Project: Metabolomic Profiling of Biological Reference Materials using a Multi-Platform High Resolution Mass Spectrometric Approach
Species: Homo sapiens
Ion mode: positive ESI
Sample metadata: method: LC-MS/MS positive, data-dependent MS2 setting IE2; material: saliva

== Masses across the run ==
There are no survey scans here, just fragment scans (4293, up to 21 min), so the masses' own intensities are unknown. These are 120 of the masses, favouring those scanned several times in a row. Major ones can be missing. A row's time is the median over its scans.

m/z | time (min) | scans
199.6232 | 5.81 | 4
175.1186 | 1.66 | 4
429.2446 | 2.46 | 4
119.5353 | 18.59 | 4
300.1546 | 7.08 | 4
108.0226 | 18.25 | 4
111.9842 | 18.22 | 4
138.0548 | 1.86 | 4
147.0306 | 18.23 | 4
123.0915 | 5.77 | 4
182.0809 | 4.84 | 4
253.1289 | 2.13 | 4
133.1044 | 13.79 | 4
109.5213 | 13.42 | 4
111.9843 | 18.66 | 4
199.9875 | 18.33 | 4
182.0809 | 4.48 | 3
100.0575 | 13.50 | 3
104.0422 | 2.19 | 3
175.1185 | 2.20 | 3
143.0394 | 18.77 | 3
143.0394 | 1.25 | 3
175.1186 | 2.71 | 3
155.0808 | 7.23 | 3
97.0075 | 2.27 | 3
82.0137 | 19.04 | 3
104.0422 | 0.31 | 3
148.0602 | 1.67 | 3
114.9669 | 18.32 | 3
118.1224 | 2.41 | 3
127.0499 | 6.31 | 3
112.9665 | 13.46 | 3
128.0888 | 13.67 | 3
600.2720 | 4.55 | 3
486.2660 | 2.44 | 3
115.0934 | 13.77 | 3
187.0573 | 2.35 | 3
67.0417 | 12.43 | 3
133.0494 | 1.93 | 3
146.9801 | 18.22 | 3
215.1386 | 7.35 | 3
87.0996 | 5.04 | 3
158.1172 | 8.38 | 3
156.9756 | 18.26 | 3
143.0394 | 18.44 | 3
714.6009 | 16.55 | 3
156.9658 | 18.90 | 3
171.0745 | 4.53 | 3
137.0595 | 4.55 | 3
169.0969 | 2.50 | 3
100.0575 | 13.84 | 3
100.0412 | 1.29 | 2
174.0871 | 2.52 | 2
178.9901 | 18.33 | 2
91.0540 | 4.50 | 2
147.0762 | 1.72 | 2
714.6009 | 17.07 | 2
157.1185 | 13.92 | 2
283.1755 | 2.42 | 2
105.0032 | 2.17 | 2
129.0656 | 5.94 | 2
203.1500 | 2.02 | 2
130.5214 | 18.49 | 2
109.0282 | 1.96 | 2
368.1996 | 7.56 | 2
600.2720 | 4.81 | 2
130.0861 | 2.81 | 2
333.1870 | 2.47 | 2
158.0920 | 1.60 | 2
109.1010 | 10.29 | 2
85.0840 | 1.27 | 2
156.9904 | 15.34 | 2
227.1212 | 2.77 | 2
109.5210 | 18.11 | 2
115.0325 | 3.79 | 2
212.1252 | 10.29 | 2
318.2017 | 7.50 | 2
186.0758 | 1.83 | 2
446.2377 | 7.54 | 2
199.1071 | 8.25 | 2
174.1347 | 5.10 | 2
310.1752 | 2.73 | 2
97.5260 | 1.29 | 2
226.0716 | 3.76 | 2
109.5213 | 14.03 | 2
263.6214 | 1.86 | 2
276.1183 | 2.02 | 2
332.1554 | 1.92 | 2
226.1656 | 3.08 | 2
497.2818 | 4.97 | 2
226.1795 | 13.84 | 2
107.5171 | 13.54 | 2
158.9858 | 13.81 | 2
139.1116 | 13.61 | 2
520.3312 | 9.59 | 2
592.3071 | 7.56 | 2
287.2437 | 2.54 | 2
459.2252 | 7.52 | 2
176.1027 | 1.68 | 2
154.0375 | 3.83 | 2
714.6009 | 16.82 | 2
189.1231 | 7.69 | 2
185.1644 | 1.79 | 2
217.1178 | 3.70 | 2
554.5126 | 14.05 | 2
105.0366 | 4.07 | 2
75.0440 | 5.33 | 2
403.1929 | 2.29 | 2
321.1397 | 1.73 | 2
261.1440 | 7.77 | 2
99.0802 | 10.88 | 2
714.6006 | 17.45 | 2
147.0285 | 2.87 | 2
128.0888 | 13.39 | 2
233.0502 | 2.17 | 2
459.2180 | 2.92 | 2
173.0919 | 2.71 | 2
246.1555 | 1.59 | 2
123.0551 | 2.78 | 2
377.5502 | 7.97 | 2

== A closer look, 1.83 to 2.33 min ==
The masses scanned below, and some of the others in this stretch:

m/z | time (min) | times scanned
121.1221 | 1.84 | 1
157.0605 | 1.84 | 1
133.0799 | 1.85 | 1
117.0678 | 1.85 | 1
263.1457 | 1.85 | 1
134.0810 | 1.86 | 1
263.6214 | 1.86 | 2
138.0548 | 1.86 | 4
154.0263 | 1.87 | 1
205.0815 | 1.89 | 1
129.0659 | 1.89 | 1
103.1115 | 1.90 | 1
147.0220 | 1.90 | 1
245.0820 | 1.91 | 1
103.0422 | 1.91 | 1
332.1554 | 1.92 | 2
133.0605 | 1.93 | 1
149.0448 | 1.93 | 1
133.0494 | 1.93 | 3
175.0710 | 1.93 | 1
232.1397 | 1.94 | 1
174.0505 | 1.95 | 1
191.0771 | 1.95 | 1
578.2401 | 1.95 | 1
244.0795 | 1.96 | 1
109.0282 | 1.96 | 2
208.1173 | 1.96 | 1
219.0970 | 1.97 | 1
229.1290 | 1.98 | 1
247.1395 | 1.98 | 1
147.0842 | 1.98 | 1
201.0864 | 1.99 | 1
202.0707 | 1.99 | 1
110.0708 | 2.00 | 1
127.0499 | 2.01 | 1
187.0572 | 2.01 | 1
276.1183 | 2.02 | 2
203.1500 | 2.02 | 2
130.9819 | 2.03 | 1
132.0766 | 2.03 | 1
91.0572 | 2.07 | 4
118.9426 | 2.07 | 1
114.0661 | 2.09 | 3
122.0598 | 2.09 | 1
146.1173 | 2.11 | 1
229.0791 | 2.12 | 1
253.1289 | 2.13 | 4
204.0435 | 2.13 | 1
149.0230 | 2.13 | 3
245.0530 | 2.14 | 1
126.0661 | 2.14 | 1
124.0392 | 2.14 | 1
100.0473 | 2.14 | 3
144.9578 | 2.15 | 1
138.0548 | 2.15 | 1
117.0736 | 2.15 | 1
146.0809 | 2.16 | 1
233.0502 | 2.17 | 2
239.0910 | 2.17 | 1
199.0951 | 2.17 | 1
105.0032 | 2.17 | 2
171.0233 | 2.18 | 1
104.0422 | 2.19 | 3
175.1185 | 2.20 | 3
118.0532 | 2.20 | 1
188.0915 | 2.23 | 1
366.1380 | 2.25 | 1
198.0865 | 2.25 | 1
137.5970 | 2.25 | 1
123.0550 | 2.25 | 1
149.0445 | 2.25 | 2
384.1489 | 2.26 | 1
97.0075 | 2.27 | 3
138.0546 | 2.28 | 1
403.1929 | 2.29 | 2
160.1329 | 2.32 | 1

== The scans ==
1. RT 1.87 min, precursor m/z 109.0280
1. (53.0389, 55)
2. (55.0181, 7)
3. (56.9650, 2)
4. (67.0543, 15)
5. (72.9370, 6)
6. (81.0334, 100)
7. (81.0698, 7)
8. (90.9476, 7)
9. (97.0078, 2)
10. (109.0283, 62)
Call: Ion formula C6H5O2+; adduct and structure open. Estimated probability 1.00.
Fragment ions: 53.0389: C4H5+ loss of C2O2; 55.0181: C3H3O+ loss of C3H2O; 81.0334: C5H5O+ loss of CO; 109.0283: C6H5O2+ precursor
Chance of each structure: 5-Hydroxymethyl-2-furancarboxaldehyde, O=Cc1ccc(CO)o1 as [M+H-H2O]+ (0.21); 1,4-benzoquinone, O=C1C=CC(=O)C=C1 as [M+H]+ (0.04); other (0.75)

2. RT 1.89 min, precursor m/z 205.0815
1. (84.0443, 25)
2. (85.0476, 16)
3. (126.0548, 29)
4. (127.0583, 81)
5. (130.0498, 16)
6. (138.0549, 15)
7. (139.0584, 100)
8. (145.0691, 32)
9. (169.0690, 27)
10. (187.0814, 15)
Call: Ion formula C7H13N2O5+; adduct and structure open. A better scan would help confirm this. Much of the strong signal is not assigned to this ion.

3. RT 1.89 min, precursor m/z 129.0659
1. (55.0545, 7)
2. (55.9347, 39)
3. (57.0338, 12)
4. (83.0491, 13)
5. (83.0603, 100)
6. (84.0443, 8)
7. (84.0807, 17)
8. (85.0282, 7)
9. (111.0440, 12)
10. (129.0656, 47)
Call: Ion formula C5H9N2O2+; adduct and structure open. Estimated probability 1.00. Class: Carboxylic acids and derivatives.
Fragment ions: 55.0545: C4H7+ loss of CH2N2O2; 57.0338: C3H5O+ loss of C2H4N2O; 83.0603: C4H7N2+ loss of CH2O2; 84.0443: C4H6NO+ loss of CH3NO; 85.0282: C4H5O2+ loss of CH4N2; 129.0656: C5H9N2O2+ precursor

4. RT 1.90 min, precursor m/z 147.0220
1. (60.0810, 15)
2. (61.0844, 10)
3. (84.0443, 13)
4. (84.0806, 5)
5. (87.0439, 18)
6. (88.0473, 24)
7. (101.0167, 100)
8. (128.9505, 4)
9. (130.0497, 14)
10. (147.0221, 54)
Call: Ion formula probably C4H7N2O2S+. Estimated probability 0.53.
Fragment ions: 84.0443: C4H6NO+ loss of HNOS; 87.0439: C4H7O2+ loss of N2S; 101.0167: C3H5N2S+ loss of CH2O2; 147.0221: C4H7N2O2S+ precursor
Chance of each structure for C4H6N2O2S [M+H]+: 2-Aminothiazoline-4-carboxylic acid, NC1=NC(C(=O)O)CS1 (0.34); other (0.66)

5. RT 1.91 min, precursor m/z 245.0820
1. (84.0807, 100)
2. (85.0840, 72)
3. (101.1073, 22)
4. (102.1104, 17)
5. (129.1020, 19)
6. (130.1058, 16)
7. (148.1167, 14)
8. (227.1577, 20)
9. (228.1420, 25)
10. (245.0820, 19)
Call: Fragments with one fitting formula: 101.1073 C5H13N2+.

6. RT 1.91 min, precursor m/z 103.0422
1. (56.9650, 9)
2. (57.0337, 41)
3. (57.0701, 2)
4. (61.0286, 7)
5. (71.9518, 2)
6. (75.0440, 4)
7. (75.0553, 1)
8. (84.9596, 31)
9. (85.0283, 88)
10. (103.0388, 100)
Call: Unknown.

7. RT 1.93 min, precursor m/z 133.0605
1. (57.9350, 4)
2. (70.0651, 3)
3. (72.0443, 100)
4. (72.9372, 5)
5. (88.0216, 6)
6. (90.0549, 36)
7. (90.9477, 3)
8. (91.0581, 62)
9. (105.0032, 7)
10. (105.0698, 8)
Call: Ion formula probably C4H9N2O3+. This ion alone may not settle the call. Estimated probability 0.85.
Fragment ions: 72.0443: C3H6NO+ loss of CH3NO2; 90.0549: C3H8NO2+ loss of HNCO

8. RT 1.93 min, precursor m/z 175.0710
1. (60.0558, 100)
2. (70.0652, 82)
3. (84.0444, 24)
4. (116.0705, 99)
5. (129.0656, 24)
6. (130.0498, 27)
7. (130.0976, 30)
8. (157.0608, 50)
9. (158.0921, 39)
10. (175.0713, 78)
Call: Ion formula C6H11N2O4+; adduct and structure open. Estimated probability 0.97. Class: Carboxylic acids and derivatives.
Fragment ions: 70.0652: C4H8N+; 84.0444: C4H6NO+ loss of C2H5NO3; 116.0705: C5H10NO2+ loss of CHNO2; 129.0656: C5H9N2O2+ loss of CH2O2; 130.0498: C5H8NO3+ loss of CH3NO; 157.0608: C6H9N2O3+ loss of H2O; 175.0713: C6H11N2O4+ precursor

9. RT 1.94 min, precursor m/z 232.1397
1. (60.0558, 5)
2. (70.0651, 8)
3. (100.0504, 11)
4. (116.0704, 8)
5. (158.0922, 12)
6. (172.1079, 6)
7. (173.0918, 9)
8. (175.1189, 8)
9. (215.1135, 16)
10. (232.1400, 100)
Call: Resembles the [M+H]+ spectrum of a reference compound (CCC(=O)NC(CCCN=C(N)N)C(=O)O, m/z 231.1452); the precursor differs by +N -CH. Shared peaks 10, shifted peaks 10. Ion C8H18N5O3+, neutral C8H17N5O3. The formula is firmer than the structure.
Fragment ions: 70.0651: C4H8N+; 116.0704: C5H10NO2+; 158.0922: C6H12N3O2+ loss of C2H6N2O; 172.1079: C7H14N3O2+ loss of CH4N2O; 173.0918: C7H13N2O3+ loss of CH5N3; 175.1189: C6H15N4O2+ loss of C2H3NO; 215.1135: C8H15N4O3+ loss of NH3; 232.1400: C8H18N5O3+ precursor

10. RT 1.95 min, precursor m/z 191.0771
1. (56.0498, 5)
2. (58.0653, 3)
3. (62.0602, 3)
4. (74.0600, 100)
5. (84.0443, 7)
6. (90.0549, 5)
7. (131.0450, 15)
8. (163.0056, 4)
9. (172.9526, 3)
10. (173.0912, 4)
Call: Ion formula probably C5H11N4O4+. Estimated probability 0.51. Class: Carboxylic acids and derivatives.
Fragment ions: 56.0498: C3H6N+; 74.0600: C3H8NO+; 84.0443: C4H6NO+; 90.0549: C3H8NO2+; 131.0450: C4H7N2O3+ loss of CH4N2O

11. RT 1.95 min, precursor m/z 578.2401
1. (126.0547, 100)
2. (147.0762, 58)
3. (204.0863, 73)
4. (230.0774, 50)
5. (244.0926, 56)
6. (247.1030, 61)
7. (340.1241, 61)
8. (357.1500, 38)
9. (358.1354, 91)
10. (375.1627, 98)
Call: Ion formula probably C21H36N7O12+. Estimated probability 0.56.
Fragment ions: 126.0547: C6H8NO2+; 147.0762: C5H11N2O3+; 204.0863: C8H14NO5+; 244.0926: C9H14N3O5+; 247.1030: C8H15N4O5+; 358.1354: C13H20N5O7+; 375.1627: C13H23N6O7+

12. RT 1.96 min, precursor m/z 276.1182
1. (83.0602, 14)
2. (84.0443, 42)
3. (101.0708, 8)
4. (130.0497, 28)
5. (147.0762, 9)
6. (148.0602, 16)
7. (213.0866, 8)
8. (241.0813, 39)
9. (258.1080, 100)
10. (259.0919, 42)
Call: Tentatively Gln-Glu, NC(=O)CCC(N)C(=O)NC(CCC(=O)O)C(=O)O or a related isomer (C10H17N3O6, [M+H]+). Estimated probability 0.54. Class: Carboxylic acids and derivatives.
Fragment ions: 83.0602: C4H7N2+; 84.0443: C4H6NO+; 101.0708: C4H9N2O+; 130.0497: C5H8NO3+; 147.0762: C5H11N2O3+; 148.0602: C5H10NO4+; 213.0866: C9H13N2O4+ loss of CH5NO2; 241.0813: C10H13N2O5+ loss of H2O + NH3; 258.1080: C10H16N3O5+ loss of H2O; 259.0919: C10H15N2O6+ loss of NH3

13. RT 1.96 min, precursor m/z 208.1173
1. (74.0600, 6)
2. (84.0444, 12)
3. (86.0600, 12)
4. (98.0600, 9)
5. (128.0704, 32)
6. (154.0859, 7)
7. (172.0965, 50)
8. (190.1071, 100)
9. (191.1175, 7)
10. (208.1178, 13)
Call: C8H18NO5+; most likely C8H17NO5 as [M+H]+. No structure assigned. Estimated probability 0.98.
Fragment ions: 74.0600: C3H8NO+; 84.0444: C4H6NO+; 86.0600: C4H8NO+; 98.0600: C5H8NO+; 128.0704: C6H10NO2+; 154.0859: C8H12NO2+ loss of 3 H2O; 172.0965: C8H14NO3+ loss of 2 H2O; 190.1071: C8H16NO4+ loss of H2O; 208.1178: C8H18NO5+ precursor

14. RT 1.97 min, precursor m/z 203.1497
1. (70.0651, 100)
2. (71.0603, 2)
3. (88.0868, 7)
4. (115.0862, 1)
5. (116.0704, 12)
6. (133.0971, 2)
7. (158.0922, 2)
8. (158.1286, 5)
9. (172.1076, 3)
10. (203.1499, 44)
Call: Best structure, with high confidence: Symmetric dimethylarginine, CN=C(NC)NCCCC(N)C(=O)O (C8H18N4O2, [M+H]+). Estimated probability 0.92. Class: Carboxylic acids and derivatives.
Fragment ions: 70.0651: C4H8N+; 88.0868: C3H10N3+; 116.0704: C5H10NO2+ from *CCCC(N)C(=O)O; 158.1286: C7H16N3O+ loss of CH3NO; 203.1499: C8H19N4O2+ precursor
Chance of each structure for C8H18N4O2 [M+H]+: Symmetric dimethylarginine, CN=C(NC)NCCCC(N)C(=O)O (0.92); other (0.08)

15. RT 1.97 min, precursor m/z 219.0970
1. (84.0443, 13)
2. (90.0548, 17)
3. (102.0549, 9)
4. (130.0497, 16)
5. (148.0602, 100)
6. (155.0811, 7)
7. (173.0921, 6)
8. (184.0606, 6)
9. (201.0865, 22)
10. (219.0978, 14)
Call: [M+H]+ of C8H14N2O5; probably Alanine glutamate, CC(N)C(=O)NC(CCC(=O)O)C(=O)O or a near isomer. Estimated probability 0.80. Class: Carboxylic acids and derivatives.
Fragment ions: 84.0443: C4H6NO+; 90.0548: C3H8NO2+; 102.0549: C4H8NO2+; 130.0497: C5H8NO3+ loss of C3H7NO2; 148.0602: C5H10NO4+ loss of C3H5NO; 155.0811: C7H11N2O2+ loss of CH2O2 + H2O; 173.0921: C7H13N2O3+ loss of CH2O2; 184.0606: C8H10NO4+ loss of H2O + NH3; 201.0865: C8H13N2O4+ loss of H2O; 219.0978: C8H15N2O5+ precursor

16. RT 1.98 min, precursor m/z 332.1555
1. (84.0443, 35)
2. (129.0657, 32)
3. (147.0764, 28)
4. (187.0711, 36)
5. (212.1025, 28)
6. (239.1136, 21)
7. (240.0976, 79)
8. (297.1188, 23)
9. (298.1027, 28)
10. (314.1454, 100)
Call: Tentatively Gln-Gln-Gly, NC(=O)CCC(N)C(=O)NC(CCC(N)=O)C(=O)NCC(=O)O or a related isomer (C12H21N5O6, [M+H]+). Estimated probability 0.52.
Fragment ions: 84.0443: C4H6NO+; 129.0657: C5H9N2O2+; 147.0764: C5H11N2O3+; 187.0711: C7H11N2O4+; 212.1025: C9H14N3O3+; 239.1136: C10H15N4O3+ loss of C2H7NO3; 240.0976: C10H14N3O4+ loss of C2H8N2O2; 297.1188: C12H17N4O5+ loss of H2O + NH3; 314.1454: C12H20N5O5+ loss of H2O
Chance of each structure for C12H21N5O6 [M+H]+: Gln-Gln-Gly, NC(=O)CCC(N)C(=O)NC(CCC(N)=O)C(=O)NCC(=O)O (0.35); other (0.65)

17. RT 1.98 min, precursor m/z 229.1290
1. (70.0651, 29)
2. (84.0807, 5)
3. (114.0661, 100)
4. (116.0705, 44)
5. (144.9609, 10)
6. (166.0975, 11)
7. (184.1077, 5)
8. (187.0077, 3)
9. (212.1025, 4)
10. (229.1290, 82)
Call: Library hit: N(delta)-(5-Methyl-4-oxo-2-imidazolin-2-yl)ornithine; C9H16N4O3; [M+H]+; CC1N=C(NCCCC(N)C(=O)O)NC1=O. The isomer Cc1[nH]c(NCCCC(N)C(=O)O)nc1O fits about as well. Belongs to Organic acids and derivatives / Carboxylic acids and derivatives.
Fragment ions: 70.0651: C4H8N+; 114.0661: C4H8N3O+; 116.0705: C5H10NO2+; 166.0975: C8H12N3O+ loss of CH5NO2; 184.1077: C8H14N3O2+ loss of CH3NO; 212.1025: C9H14N3O3+ loss of NH3; 229.1290: C9H17N4O3+ precursor

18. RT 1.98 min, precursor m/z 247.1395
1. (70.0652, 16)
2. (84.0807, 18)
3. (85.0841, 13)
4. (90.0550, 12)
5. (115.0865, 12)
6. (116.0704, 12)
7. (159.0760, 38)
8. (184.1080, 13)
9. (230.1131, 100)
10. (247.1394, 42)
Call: C9H19N4O4+; most likely C9H18N4O4 as [M+H]+. No structure assigned. Estimated probability 0.84. Class: Carboxylic acids and derivatives.
Fragment ions: 70.0652: C4H8N+; 84.0807: C5H10N+; 90.0550: C3H8NO2+; 115.0865: C5H11N2O+; 116.0704: C5H10NO2+; 159.0760: C6H11N2O3+ loss of C3H8N2O; 184.1080: C8H14N3O2+ loss of CH5NO2; 230.1131: C9H16N3O4+ loss of NH3; 247.1394: C9H19N4O4+ precursor

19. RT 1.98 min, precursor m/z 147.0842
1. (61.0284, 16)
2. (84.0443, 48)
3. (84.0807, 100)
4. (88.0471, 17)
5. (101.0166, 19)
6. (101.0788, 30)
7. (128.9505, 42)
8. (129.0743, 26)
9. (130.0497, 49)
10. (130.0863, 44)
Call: C6H12NO3+; most likely C6H11NO3 as [M+H]+. No structure assigned. The selected precursor is its M+1 isotope peak. Estimated probability 0.80.

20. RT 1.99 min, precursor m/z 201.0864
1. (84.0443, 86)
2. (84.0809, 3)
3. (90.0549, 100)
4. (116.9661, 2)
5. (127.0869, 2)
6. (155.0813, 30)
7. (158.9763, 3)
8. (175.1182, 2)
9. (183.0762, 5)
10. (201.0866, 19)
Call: Elutes with scan 15, and together they fit one molecule, C8H14N2O5, as [M+H]+ there and [M+H-H2O]+ here. The ion is then C8H13N2O4+.
Fragment ions: 84.0443: C4H6NO+; 90.0549: C3H8NO2+; 155.0813: C7H11N2O2+ loss of CH2O2; 183.0762: C8H11N2O3+ loss of H2O; 201.0866: C8H13N2O4+ precursor

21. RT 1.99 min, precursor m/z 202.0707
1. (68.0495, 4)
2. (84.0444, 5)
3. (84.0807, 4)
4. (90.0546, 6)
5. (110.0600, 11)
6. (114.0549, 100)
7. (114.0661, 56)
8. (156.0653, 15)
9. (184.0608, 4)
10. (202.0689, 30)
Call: Ion formula C8H12NO5+; adduct and structure open. Estimated probability 0.99.
Fragment ions: 84.0444: C4H6NO+; 84.0807: C5H10N+; 90.0546: C3H8NO2+; 110.0600: C6H8NO+ loss of C2H4O4; 114.0549: C5H8NO2+ loss of C3H4O3; 156.0653: C7H10NO3+ loss of CH2O2; 184.0608: C8H10NO4+ loss of H2O; 202.0689: C8H12NO5+ precursor
Chance of each structure: CC(=O)NC1C(=O)OC(CO)C(O)C1O as [M+H-H2O]+ (0.12); O=C1CN2CC(O)C(=O)C2C(O)C1O as [M+H]+ (in silico) (0.05); other (0.83)

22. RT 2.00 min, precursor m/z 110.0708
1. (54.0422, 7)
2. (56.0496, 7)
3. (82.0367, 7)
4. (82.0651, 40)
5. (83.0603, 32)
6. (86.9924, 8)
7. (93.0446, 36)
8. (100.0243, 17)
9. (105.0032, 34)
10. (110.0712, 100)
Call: C5H8N3+; most likely C5H7N3 as [M+H]+. No structure assigned.

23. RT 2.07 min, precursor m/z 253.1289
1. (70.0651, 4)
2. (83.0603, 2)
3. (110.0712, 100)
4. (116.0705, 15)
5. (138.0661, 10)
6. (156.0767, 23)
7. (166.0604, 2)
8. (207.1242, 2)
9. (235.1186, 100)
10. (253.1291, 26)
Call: Tentatively Histidylproline, NC(Cc1c[nH]cn1)C(=O)N1CCCC1C(=O)O or a related isomer (C11H16N4O3, [M+H]+). Estimated probability 0.54. Class: Carboxylic acids and derivatives.
Fragment ions: 110.0712: C5H8N3+; 116.0705: C5H10NO2+; 138.0661: C6H8N3O+; 156.0767: C6H10N3O2+ loss of C5H7NO; 235.1186: C11H15N4O2+ loss of H2O; 253.1291: C11H17N4O3+ precursor

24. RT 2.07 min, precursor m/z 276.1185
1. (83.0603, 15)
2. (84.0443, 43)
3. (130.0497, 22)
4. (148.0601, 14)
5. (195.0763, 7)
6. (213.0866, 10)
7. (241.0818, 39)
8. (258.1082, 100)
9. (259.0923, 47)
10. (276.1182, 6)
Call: Tentatively Gln-Glu, NC(=O)CCC(N)C(=O)NC(CCC(=O)O)C(=O)O or a related isomer (C10H17N3O6, [M+H]+). Estimated probability 0.54. Class: Carboxylic acids and derivatives.
Fragment ions: 83.0603: C4H7N2+; 84.0443: C4H6NO+; 130.0497: C5H8NO3+; 148.0601: C5H10NO4+; 195.0763: C9H11N2O3+; 213.0866: C9H13N2O4+ loss of CH5NO2; 241.0818: C10H13N2O5+ loss of H2O + NH3; 258.1082: C10H16N3O5+ loss of H2O; 259.0923: C10H15N2O6+ loss of NH3; 276.1182: C10H18N3O6+ precursor

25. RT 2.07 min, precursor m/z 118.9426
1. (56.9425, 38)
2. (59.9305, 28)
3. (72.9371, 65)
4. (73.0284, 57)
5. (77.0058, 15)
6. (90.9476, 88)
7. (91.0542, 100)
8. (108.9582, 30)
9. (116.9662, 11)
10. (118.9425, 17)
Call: Likely iron adduct ion: FeCH3O3+. Estimated probability 0.97.

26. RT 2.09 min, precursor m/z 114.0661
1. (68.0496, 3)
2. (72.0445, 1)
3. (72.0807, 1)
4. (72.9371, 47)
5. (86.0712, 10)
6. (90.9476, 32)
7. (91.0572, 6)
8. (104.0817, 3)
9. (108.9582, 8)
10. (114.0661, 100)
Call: Ion formula C4H8N3O+; adduct and structure open. A better scan would help confirm this.

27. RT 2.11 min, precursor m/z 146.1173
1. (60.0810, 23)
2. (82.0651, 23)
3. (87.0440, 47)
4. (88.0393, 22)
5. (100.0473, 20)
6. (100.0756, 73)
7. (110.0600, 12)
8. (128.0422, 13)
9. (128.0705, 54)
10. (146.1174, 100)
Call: Ion formula C7H16NO2+; adduct and structure open. Estimated probability 0.98.
Fragment ions: 60.0810: C3H10N+ loss of C4H6O2; 82.0651: C5H8N+; 87.0440: C4H7O2+ loss of C3H9N; 88.0393: C3H6NO2+ loss of C4H10; 100.0756: C5H10NO+ loss of C2H6O; 146.1174: C7H16NO2+ precursor

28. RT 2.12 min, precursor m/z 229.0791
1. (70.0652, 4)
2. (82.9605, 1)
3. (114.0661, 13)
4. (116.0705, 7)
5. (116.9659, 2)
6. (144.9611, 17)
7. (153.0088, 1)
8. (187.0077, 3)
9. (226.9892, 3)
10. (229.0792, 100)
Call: Ion formula C7H14N2NaO5+; adduct and structure open. This ion alone may not settle the call.

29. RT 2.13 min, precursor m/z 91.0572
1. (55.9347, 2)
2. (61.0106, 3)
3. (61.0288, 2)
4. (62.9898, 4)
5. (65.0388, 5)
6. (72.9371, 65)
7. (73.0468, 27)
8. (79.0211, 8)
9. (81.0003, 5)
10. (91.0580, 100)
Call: Precursor loses H2O to 73.0468.

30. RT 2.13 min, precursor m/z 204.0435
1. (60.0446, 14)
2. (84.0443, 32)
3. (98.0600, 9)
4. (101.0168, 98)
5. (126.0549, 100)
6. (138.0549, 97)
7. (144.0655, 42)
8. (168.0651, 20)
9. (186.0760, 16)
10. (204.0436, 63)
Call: C6H10N3O3S+; most likely C6H9N3O3S as [M+H]+. No structure assigned. Estimated probability 0.88. Class: Carboxylic acids and derivatives. A better scan would help confirm this.
Fragment ions: 60.0446: C2H6NO+; 84.0443: C4H6NO+; 98.0600: C5H8NO+; 101.0168: C3H5N2S+; 126.0549: C6H8NO2+ loss of H2N2OS; 144.0655: C6H10NO3+ loss of N2S; 204.0436: C6H10N3O3S+ precursor
Chance of each structure for C6H9N3O3S [M+H]+: NC1=NC(C(=O)NCC(=O)O)CS1 (in silico) (0.11); other (0.89)

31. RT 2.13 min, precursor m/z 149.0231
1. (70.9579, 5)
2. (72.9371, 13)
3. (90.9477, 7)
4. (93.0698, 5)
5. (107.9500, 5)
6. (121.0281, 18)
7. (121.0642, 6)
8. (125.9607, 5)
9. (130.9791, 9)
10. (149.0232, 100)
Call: Ion formula probably C8H5O3+.

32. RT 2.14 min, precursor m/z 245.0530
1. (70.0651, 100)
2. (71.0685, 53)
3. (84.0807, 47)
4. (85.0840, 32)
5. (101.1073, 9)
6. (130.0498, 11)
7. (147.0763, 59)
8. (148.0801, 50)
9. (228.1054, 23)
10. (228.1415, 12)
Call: Precursor loses H3PO4 to 147.0763. Fragments with one fitting formula: 147.0763 C5H11N2O3+, 130.0498 C5H8NO3+, 70.0651 C4H8N+.

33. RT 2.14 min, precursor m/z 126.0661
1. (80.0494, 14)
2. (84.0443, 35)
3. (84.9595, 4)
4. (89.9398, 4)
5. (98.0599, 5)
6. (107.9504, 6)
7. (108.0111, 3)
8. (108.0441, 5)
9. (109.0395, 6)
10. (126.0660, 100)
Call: C5H8N3O+; most likely C5H7N3O as [M+H]+. No structure assigned. Estimated probability 0.99. Class: Diazines.
Fragment ions: 84.0443: C4H6NO+ loss of CH2N2; 109.0395: C5H5N2O+ loss of NH3; 126.0660: C5H8N3O+ precursor

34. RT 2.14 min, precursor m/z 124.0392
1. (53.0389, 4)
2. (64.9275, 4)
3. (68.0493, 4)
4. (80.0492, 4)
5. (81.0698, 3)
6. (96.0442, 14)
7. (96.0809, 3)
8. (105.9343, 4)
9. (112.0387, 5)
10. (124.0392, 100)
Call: C6H6NO2+; most likely C6H5NO2 as [M+H]+. No structure assigned. Estimated probability 0.88.
Fragment ions: 53.0389: C4H5+ loss of C2HNO2; 68.0493: C4H6N+ loss of C2O2; 80.0492: C5H6N+ loss of CO2; 96.0442: C5H6NO+ loss of CO; 124.0392: C6H6NO2+ precursor
Chance of each structure for C6H5NO2 [M+H]+: nicotinic acid, O=C(O)c1cccnc1 (0.33); Isonicotinic acid, O=C(O)c1ccncc1 (0.10); other (0.57)

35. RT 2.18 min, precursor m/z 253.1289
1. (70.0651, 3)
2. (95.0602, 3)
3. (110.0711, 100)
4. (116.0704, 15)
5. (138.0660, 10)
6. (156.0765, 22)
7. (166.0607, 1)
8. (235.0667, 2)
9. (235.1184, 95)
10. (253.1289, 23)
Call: Tentatively Histidylproline, NC(Cc1c[nH]cn1)C(=O)N1CCCC1C(=O)O or a related isomer (C11H16N4O3, [M+H]+). Estimated probability 0.54. Class: Carboxylic acids and derivatives.
Fragment ions: 110.0711: C5H8N3+; 116.0704: C5H10NO2+; 138.0660: C6H8N3O+; 156.0765: C6H10N3O2+ loss of C5H7NO; 235.1184: C11H15N4O2+ loss of H2O; 253.1289: C11H17N4O3+ precursor

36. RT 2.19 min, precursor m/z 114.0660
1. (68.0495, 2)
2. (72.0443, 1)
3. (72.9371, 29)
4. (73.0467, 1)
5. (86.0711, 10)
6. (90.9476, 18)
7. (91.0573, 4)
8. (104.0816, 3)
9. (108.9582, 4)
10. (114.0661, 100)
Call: Ion formula C4H8N3O+; adduct and structure open. A better scan would help confirm this.

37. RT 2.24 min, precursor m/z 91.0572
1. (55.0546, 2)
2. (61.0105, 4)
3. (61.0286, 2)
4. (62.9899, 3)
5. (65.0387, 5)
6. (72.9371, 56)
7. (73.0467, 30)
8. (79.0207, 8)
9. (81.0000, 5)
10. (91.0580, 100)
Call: Precursor loses H2O to 73.0467.

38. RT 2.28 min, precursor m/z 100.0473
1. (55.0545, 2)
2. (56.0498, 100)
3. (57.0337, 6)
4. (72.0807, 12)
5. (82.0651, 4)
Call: Ion formula probably C5H7O2+. The selected precursor is its M+1 isotope peak.

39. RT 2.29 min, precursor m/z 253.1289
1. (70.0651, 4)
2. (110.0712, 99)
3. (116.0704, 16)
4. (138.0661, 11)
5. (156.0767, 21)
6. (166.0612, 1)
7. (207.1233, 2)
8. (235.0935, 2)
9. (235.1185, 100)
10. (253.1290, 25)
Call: Tentatively Histidylproline, NC(Cc1c[nH]cn1)C(=O)N1CCCC1C(=O)O or a related isomer (C11H16N4O3, [M+H]+). Estimated probability 0.54. Class: Carboxylic acids and derivatives.
Fragment ions: 110.0712: C5H8N3+; 116.0704: C5H10NO2+; 138.0661: C6H8N3O+; 156.0767: C6H10N3O2+ loss of C5H7NO; 235.1185: C11H15N4O2+ loss of H2O; 253.1290: C11H17N4O3+ precursor

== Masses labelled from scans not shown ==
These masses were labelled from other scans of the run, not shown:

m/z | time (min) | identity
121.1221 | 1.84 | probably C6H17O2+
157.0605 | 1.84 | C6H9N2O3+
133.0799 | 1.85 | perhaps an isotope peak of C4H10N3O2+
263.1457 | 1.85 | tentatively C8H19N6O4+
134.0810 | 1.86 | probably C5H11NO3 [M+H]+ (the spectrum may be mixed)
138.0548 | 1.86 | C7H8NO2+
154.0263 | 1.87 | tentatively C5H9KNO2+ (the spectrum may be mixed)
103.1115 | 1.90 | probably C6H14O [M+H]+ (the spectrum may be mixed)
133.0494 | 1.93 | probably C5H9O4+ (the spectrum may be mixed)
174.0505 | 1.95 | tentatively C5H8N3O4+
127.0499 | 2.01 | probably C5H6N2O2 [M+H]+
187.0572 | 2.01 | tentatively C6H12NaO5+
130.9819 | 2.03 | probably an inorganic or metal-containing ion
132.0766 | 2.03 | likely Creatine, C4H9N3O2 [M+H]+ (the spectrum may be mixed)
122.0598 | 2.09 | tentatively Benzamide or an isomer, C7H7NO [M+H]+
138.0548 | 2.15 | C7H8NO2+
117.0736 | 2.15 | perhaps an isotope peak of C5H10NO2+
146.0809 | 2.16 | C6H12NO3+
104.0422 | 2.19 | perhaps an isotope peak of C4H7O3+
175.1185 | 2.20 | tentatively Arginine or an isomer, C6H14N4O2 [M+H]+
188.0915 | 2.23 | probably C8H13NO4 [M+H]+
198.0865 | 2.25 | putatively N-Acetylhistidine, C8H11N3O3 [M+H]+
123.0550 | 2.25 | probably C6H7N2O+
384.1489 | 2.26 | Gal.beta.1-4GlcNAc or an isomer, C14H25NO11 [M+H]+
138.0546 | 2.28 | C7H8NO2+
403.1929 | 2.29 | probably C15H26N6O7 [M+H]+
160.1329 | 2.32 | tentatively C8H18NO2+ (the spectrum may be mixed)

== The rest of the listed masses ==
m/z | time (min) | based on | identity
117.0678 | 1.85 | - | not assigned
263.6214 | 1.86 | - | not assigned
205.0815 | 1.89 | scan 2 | probably C7H13N2O5+ (the spectrum may be mixed)
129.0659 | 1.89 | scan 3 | C5H9N2O2+
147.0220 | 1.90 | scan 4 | tentatively C4H7N2O2S+
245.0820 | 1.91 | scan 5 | not assigned
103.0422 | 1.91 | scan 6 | not assigned
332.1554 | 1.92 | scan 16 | tentatively Gln-Gln-Gly or an isomer, C12H21N5O6 [M+H]+
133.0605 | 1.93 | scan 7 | tentatively C4H9N2O3+
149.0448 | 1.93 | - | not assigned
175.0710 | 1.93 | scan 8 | C6H11N2O4+
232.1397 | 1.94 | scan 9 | probably C8H17N5O3 [M+H]+
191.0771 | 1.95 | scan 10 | tentatively C5H11N4O4+
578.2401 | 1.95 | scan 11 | tentatively C21H36N7O12+
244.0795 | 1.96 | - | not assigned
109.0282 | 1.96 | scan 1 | C6H5O2+
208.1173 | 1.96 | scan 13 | probably C8H17NO5 [M+H]+
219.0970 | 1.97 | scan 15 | likely Alanine glutamate or an isomer, C8H14N2O5 [M+H]+
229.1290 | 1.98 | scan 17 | putatively N(delta)-(5-Methyl-4-oxo-2-imidazolin-2-yl)ornithine or an isomer, C9H16N4O3 [M+H]+
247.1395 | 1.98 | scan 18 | probably C9H18N4O4 [M+H]+
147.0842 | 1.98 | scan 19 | perhaps an isotope peak of C6H12NO3+
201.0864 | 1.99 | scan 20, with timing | probably [M+H-H2O]+ of the molecule that gives 219.0970 (likely Alanine glutamate or an isomer)
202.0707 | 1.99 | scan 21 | C8H12NO5+
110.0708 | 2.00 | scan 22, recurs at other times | probably C5H7N3 [M+H]+ (perhaps background, or a peak's tail)
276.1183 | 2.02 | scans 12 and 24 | tentatively Gln-Glu or an isomer, C10H17N3O6 [M+H]+
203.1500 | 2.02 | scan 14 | Symmetric dimethylarginine, C8H18N4O2 [M+H]+
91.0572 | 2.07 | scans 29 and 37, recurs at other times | not assigned (perhaps background, or a peak's tail)
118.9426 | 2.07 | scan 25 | probably an iron adduct ion
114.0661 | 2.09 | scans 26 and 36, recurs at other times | probably C4H8N3O+ (perhaps background, or a peak's tail)
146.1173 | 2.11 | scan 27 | C7H16NO2+
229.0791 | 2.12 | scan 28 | probably C7H14N2NaO5+
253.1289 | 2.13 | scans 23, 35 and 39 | tentatively Histidylproline or an isomer, C11H16N4O3 [M+H]+
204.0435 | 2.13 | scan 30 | probably C6H9N3O3S [M+H]+
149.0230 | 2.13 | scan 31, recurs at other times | tentatively C8H5O3+ (perhaps background, or a peak's tail)
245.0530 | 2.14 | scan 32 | not assigned
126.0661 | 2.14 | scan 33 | probably C5H7N3O [M+H]+
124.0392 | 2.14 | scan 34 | probably C6H5NO2 [M+H]+
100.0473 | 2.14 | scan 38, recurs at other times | perhaps an isotope peak of C5H7O2+ (perhaps background, or a peak's tail)
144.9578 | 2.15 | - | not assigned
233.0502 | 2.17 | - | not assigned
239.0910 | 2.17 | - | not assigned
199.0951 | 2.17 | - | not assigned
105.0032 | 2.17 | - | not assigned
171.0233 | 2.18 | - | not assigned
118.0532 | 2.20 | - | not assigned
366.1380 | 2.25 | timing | probably [M+H-H2O]+ of the molecule that gives 384.1489 (Gal.beta.1-4GlcNAc or an isomer)
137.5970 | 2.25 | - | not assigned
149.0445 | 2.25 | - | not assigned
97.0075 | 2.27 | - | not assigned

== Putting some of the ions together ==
- At 1.97 min, 2 masses probably come from one molecule, likely Alanine glutamate or an isomer (C8H14N2O5): 219.0970 [M+H]+ and 201.0864 [M+H-H2O]+.
- At 2.26 min, 2 masses probably come from one molecule, Gal.beta.1-4GlcNAc or an isomer (C14H25NO11): 384.1489 [M+H]+ and 366.1380 [M+H-H2O]+.